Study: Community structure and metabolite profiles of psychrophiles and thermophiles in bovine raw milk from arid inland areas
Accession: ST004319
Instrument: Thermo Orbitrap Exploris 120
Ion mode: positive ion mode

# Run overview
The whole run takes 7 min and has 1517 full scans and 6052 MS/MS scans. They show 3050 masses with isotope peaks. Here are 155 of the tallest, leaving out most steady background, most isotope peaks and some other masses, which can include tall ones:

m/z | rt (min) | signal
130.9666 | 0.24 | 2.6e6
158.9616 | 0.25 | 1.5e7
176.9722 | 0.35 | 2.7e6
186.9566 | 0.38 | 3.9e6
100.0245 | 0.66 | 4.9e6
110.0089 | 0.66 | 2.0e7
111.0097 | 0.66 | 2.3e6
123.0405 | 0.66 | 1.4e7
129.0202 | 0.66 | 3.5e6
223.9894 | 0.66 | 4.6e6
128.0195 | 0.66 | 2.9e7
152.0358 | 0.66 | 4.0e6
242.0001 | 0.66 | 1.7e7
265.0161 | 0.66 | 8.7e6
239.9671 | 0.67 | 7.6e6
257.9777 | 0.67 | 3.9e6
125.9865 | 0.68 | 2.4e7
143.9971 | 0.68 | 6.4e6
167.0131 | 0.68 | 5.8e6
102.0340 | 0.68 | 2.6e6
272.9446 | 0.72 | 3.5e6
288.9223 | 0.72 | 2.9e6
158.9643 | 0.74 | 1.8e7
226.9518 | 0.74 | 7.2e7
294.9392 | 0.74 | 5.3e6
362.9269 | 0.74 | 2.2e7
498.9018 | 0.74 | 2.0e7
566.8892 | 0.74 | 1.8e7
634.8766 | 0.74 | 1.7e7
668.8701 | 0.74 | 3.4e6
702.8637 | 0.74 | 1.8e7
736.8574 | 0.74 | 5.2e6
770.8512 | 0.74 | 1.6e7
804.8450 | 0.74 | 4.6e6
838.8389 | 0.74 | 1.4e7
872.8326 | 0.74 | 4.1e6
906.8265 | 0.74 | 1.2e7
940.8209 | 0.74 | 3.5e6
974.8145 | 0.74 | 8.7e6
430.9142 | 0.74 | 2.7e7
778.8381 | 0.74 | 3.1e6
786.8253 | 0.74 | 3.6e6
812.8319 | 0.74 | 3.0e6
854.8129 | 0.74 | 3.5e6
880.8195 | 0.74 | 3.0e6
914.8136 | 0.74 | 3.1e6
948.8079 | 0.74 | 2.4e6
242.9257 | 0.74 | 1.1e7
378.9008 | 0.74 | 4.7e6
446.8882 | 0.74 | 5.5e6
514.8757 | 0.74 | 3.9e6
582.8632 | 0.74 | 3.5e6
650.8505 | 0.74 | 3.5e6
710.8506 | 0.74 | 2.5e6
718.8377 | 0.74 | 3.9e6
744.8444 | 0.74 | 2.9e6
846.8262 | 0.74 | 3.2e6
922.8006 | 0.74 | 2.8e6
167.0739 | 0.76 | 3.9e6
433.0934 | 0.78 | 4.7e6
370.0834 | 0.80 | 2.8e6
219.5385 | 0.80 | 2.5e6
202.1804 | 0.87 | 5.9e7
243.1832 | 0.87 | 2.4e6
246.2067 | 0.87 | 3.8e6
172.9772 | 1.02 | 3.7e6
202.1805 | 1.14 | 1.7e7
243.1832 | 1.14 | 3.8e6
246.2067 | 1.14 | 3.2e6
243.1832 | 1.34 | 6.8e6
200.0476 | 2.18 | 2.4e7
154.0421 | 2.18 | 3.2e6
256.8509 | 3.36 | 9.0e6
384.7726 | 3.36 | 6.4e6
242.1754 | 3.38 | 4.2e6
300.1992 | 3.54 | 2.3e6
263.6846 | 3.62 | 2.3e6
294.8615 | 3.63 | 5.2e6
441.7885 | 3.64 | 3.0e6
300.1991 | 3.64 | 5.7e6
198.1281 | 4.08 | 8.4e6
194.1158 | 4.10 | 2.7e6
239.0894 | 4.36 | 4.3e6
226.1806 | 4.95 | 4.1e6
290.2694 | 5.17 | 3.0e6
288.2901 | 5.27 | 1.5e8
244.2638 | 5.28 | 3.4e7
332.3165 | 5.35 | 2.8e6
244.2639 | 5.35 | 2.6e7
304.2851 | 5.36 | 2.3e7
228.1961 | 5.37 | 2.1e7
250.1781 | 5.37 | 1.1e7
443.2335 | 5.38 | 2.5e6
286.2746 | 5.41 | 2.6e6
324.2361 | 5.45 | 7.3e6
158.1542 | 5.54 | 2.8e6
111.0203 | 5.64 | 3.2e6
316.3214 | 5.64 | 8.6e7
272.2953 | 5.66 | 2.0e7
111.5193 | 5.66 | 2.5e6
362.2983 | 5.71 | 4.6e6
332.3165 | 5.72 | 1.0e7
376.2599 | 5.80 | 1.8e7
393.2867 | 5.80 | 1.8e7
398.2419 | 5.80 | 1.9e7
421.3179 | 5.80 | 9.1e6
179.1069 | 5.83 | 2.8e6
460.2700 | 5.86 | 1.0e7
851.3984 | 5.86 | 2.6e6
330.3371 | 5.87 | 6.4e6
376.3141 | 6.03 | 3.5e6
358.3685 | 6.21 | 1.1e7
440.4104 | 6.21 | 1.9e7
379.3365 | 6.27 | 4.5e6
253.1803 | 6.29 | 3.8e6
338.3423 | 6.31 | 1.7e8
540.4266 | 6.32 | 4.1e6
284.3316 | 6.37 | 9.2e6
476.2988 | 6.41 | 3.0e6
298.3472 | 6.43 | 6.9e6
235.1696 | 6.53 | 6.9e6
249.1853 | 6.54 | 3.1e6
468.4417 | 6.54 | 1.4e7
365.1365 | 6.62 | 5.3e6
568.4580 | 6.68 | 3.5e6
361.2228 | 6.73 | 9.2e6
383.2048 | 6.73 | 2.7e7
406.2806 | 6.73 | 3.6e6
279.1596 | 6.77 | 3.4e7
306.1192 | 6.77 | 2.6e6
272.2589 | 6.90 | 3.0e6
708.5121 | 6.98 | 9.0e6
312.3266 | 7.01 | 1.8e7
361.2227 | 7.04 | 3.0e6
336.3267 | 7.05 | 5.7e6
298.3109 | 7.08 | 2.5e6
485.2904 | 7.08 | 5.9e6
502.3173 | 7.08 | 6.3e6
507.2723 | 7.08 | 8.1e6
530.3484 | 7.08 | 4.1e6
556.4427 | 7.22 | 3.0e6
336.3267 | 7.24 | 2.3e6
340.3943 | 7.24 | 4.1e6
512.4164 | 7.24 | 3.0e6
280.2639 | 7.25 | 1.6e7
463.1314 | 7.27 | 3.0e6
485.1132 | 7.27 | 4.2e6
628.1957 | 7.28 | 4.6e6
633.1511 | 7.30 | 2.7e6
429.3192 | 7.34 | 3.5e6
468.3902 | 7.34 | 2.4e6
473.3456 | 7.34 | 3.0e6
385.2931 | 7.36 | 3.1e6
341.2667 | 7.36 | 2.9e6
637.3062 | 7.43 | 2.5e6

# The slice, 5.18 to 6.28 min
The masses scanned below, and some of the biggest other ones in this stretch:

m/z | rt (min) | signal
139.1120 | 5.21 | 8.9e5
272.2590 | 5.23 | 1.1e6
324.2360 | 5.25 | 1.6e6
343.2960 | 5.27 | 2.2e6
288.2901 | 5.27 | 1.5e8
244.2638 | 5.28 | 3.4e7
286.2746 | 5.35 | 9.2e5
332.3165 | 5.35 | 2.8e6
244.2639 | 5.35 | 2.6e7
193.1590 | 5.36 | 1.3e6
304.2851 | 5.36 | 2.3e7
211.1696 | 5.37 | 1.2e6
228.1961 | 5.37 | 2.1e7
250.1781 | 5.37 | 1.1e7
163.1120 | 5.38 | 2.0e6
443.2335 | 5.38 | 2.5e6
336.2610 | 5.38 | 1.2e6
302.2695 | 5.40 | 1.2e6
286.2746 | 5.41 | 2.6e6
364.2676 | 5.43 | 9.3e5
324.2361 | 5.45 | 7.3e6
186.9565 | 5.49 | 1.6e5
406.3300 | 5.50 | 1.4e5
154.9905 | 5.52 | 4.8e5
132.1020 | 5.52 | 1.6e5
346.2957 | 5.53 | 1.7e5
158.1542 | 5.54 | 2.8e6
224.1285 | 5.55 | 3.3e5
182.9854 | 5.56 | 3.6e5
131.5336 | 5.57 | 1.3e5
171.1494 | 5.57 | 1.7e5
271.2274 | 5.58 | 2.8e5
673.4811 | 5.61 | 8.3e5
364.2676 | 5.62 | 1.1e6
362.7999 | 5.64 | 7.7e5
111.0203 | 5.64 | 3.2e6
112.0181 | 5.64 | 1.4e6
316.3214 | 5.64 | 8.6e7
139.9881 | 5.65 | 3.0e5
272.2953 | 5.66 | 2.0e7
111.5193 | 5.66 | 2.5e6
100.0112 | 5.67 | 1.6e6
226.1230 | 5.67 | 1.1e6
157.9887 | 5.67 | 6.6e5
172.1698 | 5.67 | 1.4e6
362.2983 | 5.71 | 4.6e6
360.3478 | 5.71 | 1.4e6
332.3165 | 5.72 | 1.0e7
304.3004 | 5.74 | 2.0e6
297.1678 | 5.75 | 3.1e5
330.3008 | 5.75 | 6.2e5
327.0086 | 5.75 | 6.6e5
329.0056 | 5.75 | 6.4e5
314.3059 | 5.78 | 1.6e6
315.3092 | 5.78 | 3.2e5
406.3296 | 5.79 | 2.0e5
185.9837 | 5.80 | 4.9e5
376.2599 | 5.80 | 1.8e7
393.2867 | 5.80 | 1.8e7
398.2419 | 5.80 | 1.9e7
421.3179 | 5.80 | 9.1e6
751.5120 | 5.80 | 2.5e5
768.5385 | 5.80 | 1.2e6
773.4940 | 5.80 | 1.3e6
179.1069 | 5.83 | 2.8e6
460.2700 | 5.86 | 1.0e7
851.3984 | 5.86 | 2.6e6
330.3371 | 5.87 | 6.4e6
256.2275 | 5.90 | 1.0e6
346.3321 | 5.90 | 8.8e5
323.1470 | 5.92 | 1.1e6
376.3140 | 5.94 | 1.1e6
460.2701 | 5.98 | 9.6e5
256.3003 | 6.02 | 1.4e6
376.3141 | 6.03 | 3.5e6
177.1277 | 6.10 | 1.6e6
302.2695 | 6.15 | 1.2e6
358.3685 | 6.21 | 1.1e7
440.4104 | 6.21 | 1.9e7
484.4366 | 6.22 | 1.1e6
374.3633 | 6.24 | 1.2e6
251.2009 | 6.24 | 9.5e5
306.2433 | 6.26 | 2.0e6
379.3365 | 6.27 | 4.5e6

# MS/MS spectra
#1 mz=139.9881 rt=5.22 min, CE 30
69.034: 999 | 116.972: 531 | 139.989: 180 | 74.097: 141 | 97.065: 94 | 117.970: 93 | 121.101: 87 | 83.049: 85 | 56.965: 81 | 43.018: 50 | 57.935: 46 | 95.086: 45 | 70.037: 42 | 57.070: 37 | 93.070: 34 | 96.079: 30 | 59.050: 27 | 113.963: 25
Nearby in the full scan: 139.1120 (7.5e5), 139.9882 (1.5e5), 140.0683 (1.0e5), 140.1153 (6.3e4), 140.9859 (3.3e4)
Likely inorganic or metal-containing ion. A better scan would help confirm this. Estimated probability 0.78. The spectrum may be mixed.

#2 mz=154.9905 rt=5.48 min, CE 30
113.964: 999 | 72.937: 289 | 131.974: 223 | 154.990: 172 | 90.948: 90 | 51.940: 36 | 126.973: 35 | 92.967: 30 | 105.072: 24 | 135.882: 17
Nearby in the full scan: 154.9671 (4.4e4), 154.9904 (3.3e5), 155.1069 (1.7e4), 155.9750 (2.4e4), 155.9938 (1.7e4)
Likely inorganic or metal-containing ion. Estimated probability 0.80.

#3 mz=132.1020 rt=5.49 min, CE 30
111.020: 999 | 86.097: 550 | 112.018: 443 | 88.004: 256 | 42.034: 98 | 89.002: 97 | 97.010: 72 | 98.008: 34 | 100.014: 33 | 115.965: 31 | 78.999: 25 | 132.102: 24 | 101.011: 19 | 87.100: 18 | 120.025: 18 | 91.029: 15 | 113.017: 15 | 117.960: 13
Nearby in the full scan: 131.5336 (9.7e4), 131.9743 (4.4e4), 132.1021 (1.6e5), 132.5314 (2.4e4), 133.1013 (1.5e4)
The ion is C6H14NO2+. Much of the strong signal is not assigned to this ion. The spectrum may be mixed.

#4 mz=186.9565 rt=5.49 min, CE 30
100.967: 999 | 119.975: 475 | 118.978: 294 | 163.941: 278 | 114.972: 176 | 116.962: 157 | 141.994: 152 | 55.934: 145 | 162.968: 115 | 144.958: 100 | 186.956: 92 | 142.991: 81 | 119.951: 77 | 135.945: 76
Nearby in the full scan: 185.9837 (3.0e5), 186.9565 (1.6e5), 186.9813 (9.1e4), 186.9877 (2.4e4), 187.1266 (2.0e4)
Likely inorganic or metal-containing ion. Estimated probability 0.80.

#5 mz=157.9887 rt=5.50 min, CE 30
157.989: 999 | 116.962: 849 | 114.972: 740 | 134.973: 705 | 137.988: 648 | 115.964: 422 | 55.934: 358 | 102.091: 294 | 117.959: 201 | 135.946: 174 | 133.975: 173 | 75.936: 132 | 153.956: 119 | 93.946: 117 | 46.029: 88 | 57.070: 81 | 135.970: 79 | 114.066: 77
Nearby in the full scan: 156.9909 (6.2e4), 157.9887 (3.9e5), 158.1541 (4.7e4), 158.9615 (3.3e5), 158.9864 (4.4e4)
Likely inorganic or metal-containing ion. Estimated probability 0.80.

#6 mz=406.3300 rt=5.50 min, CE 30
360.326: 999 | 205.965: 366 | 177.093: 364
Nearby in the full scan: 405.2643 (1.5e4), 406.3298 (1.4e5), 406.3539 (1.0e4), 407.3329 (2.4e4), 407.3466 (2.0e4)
Best ion formula, uncertain: C23H45NNaO3+.

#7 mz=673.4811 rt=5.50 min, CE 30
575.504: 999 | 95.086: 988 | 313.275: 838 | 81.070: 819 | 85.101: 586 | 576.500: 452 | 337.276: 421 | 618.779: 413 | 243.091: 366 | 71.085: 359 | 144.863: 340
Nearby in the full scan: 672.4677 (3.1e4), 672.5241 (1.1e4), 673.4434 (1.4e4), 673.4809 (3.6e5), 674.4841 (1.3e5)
C37H70O8P+; most likely C37H69O8P as [M+H]+. No structure assigned. Estimated probability 0.91.
Peaks: 71.085 C5H11+ | 81.070 C6H9+ | 85.101 C6H13+ | 95.086 C7H11+ | 313.275 C19H37O3+ | 575.504 C37H67O4+ (loss of H3PO4)

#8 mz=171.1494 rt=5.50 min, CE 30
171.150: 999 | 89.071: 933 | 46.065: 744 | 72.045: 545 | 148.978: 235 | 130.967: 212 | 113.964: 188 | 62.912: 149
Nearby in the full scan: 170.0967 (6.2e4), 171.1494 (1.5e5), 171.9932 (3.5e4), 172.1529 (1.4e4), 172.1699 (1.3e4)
Likely 3-Cyclohexyl-1,1-dimethylurea, CN(C)C(=O)NC1CCCCC1 (C9H18N2O, [M+H]+). Estimated probability 0.86. Likely class: Organic carbonic acids and derivatives.
Chance of each structure for C9H18N2O [M+H]+: 3-Cyclohexyl-1,1-dimethylurea, CN(C)C(=O)NC1CCCCC1 (0.86) | something else (0.14)
Peaks: 46.065 C2H8N+ (loss of C7H11NO) | 72.045 C3H6NO+ (loss of C6H13N) | 89.071 C3H9N2O+ (loss of C6H10) | 171.150 C9H19N2O+ (precursor)

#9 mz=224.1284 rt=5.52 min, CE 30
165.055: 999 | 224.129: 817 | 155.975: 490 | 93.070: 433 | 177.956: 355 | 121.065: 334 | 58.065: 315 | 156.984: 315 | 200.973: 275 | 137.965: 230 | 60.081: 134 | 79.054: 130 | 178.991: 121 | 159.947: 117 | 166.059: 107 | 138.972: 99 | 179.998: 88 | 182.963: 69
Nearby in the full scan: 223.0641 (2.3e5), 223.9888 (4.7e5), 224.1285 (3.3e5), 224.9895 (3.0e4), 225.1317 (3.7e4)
The ion is C12H18NO3+. A better scan would help confirm this. Estimated probability 0.98. The spectrum may be mixed.
Peaks: 58.065 C3H8N+ (loss of C9H10O3) | 60.081 C3H10N+ (loss of C9H8O3) | 79.054 C6H7+ (loss of C6H11NO3) | 93.070 C7H9+ (loss of C5H9NO3) | 121.065 C8H9O+ (loss of C4H9NO2) | 165.055 C9H9O3+ (loss of C3H9N) | 224.129 C12H18NO3+ (precursor)

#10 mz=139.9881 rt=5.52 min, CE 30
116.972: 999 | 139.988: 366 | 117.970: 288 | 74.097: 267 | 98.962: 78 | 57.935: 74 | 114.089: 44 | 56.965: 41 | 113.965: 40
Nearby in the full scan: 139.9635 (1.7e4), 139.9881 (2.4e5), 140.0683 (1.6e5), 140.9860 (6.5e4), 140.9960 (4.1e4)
Likely inorganic or metal-containing ion. Estimated probability 0.80.

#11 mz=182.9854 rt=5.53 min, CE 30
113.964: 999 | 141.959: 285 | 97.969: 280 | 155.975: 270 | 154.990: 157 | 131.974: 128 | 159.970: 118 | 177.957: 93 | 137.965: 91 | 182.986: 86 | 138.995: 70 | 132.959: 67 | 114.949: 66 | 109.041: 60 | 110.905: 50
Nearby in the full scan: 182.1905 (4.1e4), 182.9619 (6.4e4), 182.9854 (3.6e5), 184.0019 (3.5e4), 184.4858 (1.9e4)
Likely inorganic or metal-containing ion. Estimated probability 0.80.

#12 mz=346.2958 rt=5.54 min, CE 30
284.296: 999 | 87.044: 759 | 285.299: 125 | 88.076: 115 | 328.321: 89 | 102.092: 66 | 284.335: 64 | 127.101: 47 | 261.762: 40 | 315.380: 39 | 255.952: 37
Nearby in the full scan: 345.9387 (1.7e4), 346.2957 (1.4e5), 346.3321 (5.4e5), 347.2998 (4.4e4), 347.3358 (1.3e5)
Best ion formula, uncertain: C19H40NO4+. Another ion of the same compound would help confirm this. Estimated probability 0.61. The spectrum may be mixed.
Peaks: 87.044 C4H7O2+ | 88.076 C4H10NO+ | 102.092 C5H12NO+ | 284.296 C18H38NO+ (loss of CH2O3)

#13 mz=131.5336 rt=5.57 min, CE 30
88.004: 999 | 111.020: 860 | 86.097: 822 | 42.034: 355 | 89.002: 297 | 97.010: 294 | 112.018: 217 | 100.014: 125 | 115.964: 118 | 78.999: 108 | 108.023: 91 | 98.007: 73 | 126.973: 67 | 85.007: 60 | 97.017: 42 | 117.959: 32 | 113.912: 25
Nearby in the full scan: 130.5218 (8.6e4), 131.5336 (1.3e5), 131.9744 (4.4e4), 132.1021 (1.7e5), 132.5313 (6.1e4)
Formula: undetermined. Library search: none. The spectrum may be mixed.

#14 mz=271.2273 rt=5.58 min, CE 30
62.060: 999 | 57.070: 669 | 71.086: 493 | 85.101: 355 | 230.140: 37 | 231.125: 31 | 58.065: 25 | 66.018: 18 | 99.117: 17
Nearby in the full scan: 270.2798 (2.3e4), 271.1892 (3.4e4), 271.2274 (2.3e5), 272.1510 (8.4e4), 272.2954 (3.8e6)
Low-mass fragments fit 85.101 C6H13+, 71.086 C5H11+, 62.060 C2H8NO+, 57.070 C4H9+. Formula: undetermined. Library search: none.

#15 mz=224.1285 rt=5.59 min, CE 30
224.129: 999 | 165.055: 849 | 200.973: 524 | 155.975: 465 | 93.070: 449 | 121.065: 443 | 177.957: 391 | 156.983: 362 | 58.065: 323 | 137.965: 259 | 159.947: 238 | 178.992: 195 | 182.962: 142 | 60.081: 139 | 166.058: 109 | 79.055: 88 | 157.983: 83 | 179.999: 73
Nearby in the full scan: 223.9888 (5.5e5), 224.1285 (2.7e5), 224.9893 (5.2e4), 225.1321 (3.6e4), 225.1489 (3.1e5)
The ion is C12H18NO3+. The spectrum may be mixed.

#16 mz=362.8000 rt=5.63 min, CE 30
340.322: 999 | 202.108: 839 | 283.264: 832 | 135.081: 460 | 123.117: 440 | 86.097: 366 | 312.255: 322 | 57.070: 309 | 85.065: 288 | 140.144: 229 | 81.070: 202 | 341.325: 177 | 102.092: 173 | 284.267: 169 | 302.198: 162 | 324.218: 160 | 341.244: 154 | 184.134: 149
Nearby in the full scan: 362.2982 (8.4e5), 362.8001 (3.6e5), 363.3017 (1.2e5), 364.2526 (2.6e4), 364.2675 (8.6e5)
Low-mass fragments fit 140.144 C9H18N+, 135.081 C9H11O+, 123.117 C9H15+, 102.092 C5H12NO+, 86.097 C5H12N+, 85.065 C5H9O+, 81.070 C6H9+, 57.070 C4H9+. Formula: undetermined. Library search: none. The spectrum may be mixed.

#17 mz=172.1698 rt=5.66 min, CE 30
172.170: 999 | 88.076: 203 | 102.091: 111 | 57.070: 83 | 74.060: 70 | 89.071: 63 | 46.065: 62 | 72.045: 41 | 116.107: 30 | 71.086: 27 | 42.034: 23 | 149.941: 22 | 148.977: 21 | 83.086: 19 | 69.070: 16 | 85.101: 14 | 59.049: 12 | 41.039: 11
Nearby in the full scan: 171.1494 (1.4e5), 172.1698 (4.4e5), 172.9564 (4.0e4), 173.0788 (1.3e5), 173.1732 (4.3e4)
Likely Decanamide, CCCCCCCCCC(N)=O (C10H21NO, [M+H]+). Estimated probability 0.71. Likely class: Fatty Acyls.
Chance of each structure for C10H21NO [M+H]+: Decanamide, CCCCCCCCCC(N)=O (0.71) | something else (0.29)
Peaks: 41.039 C3H5+ (loss of C7H17NO) | 42.034 C2H4N+ (loss of C8H18O) | 46.065 C2H8N+ (loss of C8H14O) | 57.070 C4H9+ (piece *CCCC) | 59.049 C3H7O+ (loss of C7H15N) | 69.070 C5H9+ (loss of C5H13NO) | 71.086 C5H11+ (piece *CCCCC) | 72.045 C3H6NO+ (loss of C7H16) | 74.060 C3H8NO+ (loss of C7H14) | 83.086 C6H11+ (loss of C4H11NO) | 85.101 C6H13+ (piece *CCCCCC) | 88.076 C4H10NO+ (piece *CCCC(N)=O) | 102.091 C5H12NO+ (piece *CCCCC(N)=O) | 116.107 C6H14NO+ (piece *CCCCCC(N)=O) | 172.170 C10H22NO+ (precursor)

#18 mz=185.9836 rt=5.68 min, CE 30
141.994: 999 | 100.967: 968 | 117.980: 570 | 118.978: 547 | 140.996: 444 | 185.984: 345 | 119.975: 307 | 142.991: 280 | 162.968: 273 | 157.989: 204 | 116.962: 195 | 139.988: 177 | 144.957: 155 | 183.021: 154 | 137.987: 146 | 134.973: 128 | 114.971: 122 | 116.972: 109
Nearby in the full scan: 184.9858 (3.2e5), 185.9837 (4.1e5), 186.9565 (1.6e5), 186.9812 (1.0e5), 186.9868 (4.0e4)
Likely inorganic or metal-containing ion. Estimated probability 0.80.

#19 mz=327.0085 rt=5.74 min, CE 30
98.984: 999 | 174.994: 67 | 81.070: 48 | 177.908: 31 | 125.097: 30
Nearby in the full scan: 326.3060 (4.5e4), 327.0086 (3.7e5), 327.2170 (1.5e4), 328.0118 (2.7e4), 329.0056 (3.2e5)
[M+H]+ of C9H18Cl3O4P; a weak lead is Tris(1-chloro-2-propyl)phosphate, CC(CCl)OP(=O)(OC(C)CCl)OC(C)CCl or something close to it. Estimated probability 0.56.
Chance of each structure for C9H18Cl3O4P [M+H]+: Tris(1-chloro-2-propyl)phosphate, CC(CCl)OP(=O)(OC(C)CCl)OC(C)CCl (0.42) | Tris(2-chloropropyl) phosphate, CC(Cl)COP(=O)(OCC(C)Cl)OCC(C)Cl (0.09) | something else (0.49)
Peaks: 81.070 C6H9+

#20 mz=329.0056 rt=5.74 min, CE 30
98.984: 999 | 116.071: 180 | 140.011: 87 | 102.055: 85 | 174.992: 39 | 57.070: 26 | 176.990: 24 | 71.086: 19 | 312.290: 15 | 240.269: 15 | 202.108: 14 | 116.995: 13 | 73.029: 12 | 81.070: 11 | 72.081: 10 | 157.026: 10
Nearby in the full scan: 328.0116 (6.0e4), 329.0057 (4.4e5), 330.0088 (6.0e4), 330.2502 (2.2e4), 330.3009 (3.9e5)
The ion is C9H19Cl3O4P+. Estimated probability 0.97. Likely class: Organic phosphoric acids and derivatives. What was isolated is the M+2 isotope of that ion.

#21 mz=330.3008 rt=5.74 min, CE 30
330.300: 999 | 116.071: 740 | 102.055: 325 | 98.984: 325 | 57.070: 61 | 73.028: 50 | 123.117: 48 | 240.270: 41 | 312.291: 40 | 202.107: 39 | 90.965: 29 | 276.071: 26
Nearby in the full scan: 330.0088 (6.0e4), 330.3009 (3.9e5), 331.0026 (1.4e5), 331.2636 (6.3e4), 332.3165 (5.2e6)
[M+H]+ of C19H39NO3; a weak lead is CCCCCCCCCCCCCCCNC(C(=O)O)C(C)O or something close to it. Estimated probability 0.65.
Peaks: 57.070 C4H9+ | 73.028 C3H5O2+ | 102.055 C4H8NO2+ | 116.071 C5H10NO2+ | 123.117 C9H15+ | 240.270 C16H34N+ (loss of C3H6O3) | 312.291 C19H38NO2+ (loss of H2O) | 330.300 C19H40NO3+ (precursor)

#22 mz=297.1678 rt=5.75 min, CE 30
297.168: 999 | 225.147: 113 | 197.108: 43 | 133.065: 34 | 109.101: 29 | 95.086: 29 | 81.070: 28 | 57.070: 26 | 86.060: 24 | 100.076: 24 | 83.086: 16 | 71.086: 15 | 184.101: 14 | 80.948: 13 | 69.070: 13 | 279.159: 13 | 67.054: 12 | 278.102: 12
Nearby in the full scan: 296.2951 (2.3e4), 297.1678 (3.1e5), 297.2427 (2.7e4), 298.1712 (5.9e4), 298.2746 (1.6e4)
Best ion formula, uncertain: C14H26NaO5+. Estimated probability 0.51.
Peaks: 57.070 C4H9+ | 67.054 C5H7+ | 69.070 C5H9+ | 71.086 C5H11+ | 81.070 C6H9+ | 83.086 C6H11+ | 95.086 C7H11+ | 109.101 C8H13+ (loss of C6H13NaO5) | 133.065 C9H9O+ | 225.147 C11H22NaO3+ (loss of C3H4O2) | 297.168 C14H26NaO5+ (precursor)

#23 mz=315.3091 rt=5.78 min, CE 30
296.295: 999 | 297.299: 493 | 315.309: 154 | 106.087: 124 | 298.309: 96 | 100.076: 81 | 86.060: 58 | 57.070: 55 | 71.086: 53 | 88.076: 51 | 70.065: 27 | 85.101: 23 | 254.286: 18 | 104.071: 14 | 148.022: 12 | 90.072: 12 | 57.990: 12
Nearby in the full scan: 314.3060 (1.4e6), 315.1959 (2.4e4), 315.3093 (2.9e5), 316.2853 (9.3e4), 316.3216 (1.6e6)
C19H40NO2+; most likely C19H39NO2 as [M+H]+. No structure assigned. What was isolated is the M+1 isotope of that ion. Estimated probability 0.82.

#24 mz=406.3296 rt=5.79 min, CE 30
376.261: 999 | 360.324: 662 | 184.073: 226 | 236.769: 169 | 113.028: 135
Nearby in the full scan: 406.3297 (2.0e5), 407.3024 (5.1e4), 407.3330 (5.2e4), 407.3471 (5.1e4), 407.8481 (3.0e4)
Best ion formula, uncertain: C23H45NNaO3+. Much of the strong signal is not assigned to this ion.

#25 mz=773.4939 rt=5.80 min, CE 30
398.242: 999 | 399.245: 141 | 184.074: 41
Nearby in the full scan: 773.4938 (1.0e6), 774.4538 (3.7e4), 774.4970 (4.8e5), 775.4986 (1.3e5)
Likely CC(C)(C)C(=O)Nc1cc(NC(=O)C(C)(C)C)cc(NC(=O)C(C)(C)C)c1 (C21H33N3O3, [2M+Na]+). Another ion of the same compound would help confirm this. Estimated probability 0.72.
Peaks: 398.242 C21H33N3NaO3+

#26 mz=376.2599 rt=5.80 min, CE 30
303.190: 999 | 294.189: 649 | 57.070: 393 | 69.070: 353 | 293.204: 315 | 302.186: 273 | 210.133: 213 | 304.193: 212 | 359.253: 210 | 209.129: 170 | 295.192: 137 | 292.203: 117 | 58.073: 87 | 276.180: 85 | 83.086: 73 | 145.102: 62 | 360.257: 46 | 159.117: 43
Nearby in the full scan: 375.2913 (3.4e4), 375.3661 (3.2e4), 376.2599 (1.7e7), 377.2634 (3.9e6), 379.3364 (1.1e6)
Elutes with scan 25, and the two masses fit one molecule, C21H33N3O3, as [2M+Na]+ there and [M+H]+ here. That would make the ion C21H34N3O3+.

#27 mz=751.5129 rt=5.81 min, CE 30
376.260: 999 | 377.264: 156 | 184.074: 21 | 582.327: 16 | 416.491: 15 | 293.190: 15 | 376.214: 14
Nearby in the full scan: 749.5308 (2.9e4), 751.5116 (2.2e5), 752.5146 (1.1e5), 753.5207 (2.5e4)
Appears at about the same time as scan 25, and together they fit one molecule, C21H33N3O3, as [2M+Na]+ there and [2M+H]+ here. That would make the ion C42H67N6O6+.
Peaks: 376.260 C21H34N3O3+

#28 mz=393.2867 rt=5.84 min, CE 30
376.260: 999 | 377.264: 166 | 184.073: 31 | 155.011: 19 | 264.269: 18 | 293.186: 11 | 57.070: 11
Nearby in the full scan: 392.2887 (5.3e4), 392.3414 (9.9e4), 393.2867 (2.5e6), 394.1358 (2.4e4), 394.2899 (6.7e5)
Elutes with scan 25, and together they fit one molecule, C21H33N3O3, as [2M+Na]+ there and [M+NH4]+ here. [M+NH4]+ of C21H33N3O3; best candidate, uncertain: CC(C)(C)C(=O)Nc1cc(NC(=O)C(C)(C)C)cc(NC(=O)C(C)(C)C)c1. Another ion of the same compound would help confirm this. Estimated probability 0.68.
Peaks: 376.260 C21H34N3O3+ (loss of NH3)

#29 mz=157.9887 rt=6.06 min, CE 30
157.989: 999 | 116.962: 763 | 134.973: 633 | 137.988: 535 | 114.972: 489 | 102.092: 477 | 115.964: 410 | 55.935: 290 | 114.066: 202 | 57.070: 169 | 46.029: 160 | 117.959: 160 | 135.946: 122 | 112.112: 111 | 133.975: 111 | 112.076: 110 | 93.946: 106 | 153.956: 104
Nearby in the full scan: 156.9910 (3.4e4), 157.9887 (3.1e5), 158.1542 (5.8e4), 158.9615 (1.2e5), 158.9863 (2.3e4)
Likely inorganic or metal-containing ion. Estimated probability 0.80.

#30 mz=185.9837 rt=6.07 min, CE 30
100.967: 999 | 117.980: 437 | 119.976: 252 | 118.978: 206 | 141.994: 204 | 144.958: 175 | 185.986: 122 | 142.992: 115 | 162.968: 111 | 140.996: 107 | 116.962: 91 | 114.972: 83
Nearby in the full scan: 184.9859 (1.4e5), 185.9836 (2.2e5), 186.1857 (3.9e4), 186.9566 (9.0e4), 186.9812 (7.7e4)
Likely inorganic or metal-containing ion. Estimated probability 0.80.

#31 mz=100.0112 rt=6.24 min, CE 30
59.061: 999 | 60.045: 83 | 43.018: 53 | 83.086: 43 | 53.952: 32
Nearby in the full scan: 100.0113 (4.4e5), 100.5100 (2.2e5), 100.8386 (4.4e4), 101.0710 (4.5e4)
Formula: undetermined. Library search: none.

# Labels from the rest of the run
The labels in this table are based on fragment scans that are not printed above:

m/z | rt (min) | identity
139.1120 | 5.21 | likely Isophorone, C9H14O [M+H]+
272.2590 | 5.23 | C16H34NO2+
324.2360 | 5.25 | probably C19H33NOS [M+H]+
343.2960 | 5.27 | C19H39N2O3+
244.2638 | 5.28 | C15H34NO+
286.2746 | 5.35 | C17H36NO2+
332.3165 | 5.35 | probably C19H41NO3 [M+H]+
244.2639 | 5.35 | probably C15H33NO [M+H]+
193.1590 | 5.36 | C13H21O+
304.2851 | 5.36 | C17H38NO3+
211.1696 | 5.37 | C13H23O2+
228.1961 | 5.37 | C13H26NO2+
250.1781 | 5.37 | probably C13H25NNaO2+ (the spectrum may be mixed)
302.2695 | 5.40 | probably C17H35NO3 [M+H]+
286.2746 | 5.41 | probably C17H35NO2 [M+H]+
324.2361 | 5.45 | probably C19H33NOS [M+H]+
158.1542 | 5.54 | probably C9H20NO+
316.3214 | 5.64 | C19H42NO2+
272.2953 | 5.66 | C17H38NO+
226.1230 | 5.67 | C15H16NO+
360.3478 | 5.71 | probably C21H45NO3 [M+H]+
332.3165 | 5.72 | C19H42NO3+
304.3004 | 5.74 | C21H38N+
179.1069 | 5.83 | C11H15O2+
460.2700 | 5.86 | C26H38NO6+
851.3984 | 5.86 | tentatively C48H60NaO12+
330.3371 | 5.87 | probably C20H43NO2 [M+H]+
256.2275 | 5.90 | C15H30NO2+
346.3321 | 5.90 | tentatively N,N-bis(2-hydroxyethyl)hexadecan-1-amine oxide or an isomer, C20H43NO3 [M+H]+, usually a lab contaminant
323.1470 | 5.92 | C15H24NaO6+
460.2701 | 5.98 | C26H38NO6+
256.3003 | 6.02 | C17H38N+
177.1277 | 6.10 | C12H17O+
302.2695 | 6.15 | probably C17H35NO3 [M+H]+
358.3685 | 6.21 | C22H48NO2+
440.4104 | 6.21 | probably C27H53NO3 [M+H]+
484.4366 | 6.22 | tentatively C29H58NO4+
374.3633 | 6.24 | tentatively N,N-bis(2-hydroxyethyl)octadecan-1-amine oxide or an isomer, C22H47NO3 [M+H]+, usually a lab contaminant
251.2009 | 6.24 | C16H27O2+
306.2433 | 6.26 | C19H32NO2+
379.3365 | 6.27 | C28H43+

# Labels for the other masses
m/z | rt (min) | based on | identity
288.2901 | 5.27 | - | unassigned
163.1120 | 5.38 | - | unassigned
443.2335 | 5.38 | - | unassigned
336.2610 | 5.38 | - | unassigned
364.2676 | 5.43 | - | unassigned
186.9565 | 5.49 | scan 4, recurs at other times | probably an inorganic or metal-containing ion (perhaps background, or a peak's tail)
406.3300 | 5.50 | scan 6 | tentatively C23H45NNaO3+
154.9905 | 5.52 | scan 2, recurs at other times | probably an inorganic or metal-containing ion (perhaps background, or a peak's tail)
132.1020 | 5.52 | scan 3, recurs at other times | probably C6H14NO2+ (the spectrum may be mixed) (perhaps background, or a peak's tail)
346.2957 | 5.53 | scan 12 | tentatively C19H40NO4+ (the spectrum may be mixed)
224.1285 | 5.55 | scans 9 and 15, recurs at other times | probably C12H18NO3+ (the spectrum may be mixed) (perhaps background, or a peak's tail)
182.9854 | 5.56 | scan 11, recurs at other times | probably an inorganic or metal-containing ion (perhaps background, or a peak's tail)
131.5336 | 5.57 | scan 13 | unassigned
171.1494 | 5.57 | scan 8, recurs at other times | likely 3-Cyclohexyl-1,1-dimethylurea, C9H18N2O [M+H]+ (perhaps background, or a peak's tail)
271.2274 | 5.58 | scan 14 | unassigned
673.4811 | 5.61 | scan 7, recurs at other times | probably C37H69O8P [M+H]+ (perhaps background, or a peak's tail)
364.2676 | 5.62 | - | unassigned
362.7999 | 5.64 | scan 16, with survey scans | probably an isotope peak of 362.2982
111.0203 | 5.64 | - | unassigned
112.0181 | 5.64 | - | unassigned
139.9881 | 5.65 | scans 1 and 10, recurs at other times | probably an inorganic or metal-containing ion (perhaps background, or a peak's tail)
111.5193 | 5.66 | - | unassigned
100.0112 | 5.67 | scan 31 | unassigned
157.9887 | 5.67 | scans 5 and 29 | probably an inorganic or metal-containing ion
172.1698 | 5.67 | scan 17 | likely Decanamide, C10H21NO [M+H]+
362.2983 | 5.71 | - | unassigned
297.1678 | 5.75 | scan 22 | tentatively C14H26NaO5+
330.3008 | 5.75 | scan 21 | tentatively CCCCCCCCCCCCCCCNC(C(=O)O)C(C)O or an isomer, C19H39NO3 [M+H]+
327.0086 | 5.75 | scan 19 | tentatively Tris(1-chloro-2-propyl)phosphate or an isomer, C9H18Cl3O4P [M+H]+, usually a lab contaminant
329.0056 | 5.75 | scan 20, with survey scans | probably an isotope peak of 327.0086
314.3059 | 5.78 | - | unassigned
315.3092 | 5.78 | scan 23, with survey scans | probably an isotope peak of 314.3059
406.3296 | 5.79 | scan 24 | tentatively C23H45NNaO3+ (the spectrum may be mixed)
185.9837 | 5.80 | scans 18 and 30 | probably an inorganic or metal-containing ion
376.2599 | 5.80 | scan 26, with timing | probably [M+H]+ of the molecule that gives 773.4940 (C21H33N3O3), usually a lab contaminant
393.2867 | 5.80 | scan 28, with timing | probably [M+NH4]+ of the molecule that gives 773.4940 (C21H33N3O3), usually a lab contaminant
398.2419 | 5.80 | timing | probably [M+Na]+ of the molecule that gives 773.4940 (C21H33N3O3), usually a lab contaminant
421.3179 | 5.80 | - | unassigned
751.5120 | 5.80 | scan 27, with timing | probably [2M+H]+ of the molecule that gives 773.4940 (C21H33N3O3), usually a lab contaminant
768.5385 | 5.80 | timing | probably [2M+NH4]+ of the molecule that gives 773.4940 (C21H33N3O3), usually a lab contaminant
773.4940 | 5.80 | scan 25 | likely CC(C)(C)C(=O)Nc1cc(NC(=O)C(C)(C)C)cc(NC(=O)C(C)(C)C)c1, C21H33N3O3 [2M+Na]+, usually a lab contaminant
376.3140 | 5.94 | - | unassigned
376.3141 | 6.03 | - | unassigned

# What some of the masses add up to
- At 5.80 min, 6 masses probably come from one molecule, likely CC(C)(C)C(=O)Nc1cc(NC(=O)C(C)(C)C)cc(NC(=O)C(C)(C)C)c1 (C21H33N3O3), usually a lab contaminant: 773.4940 [2M+Na]+, 376.2599 [M+H]+, 398.2419 [M+Na]+, 393.2867 [M+NH4]+, 751.5120 [2M+H]+ and 768.5385 [2M+NH4]+.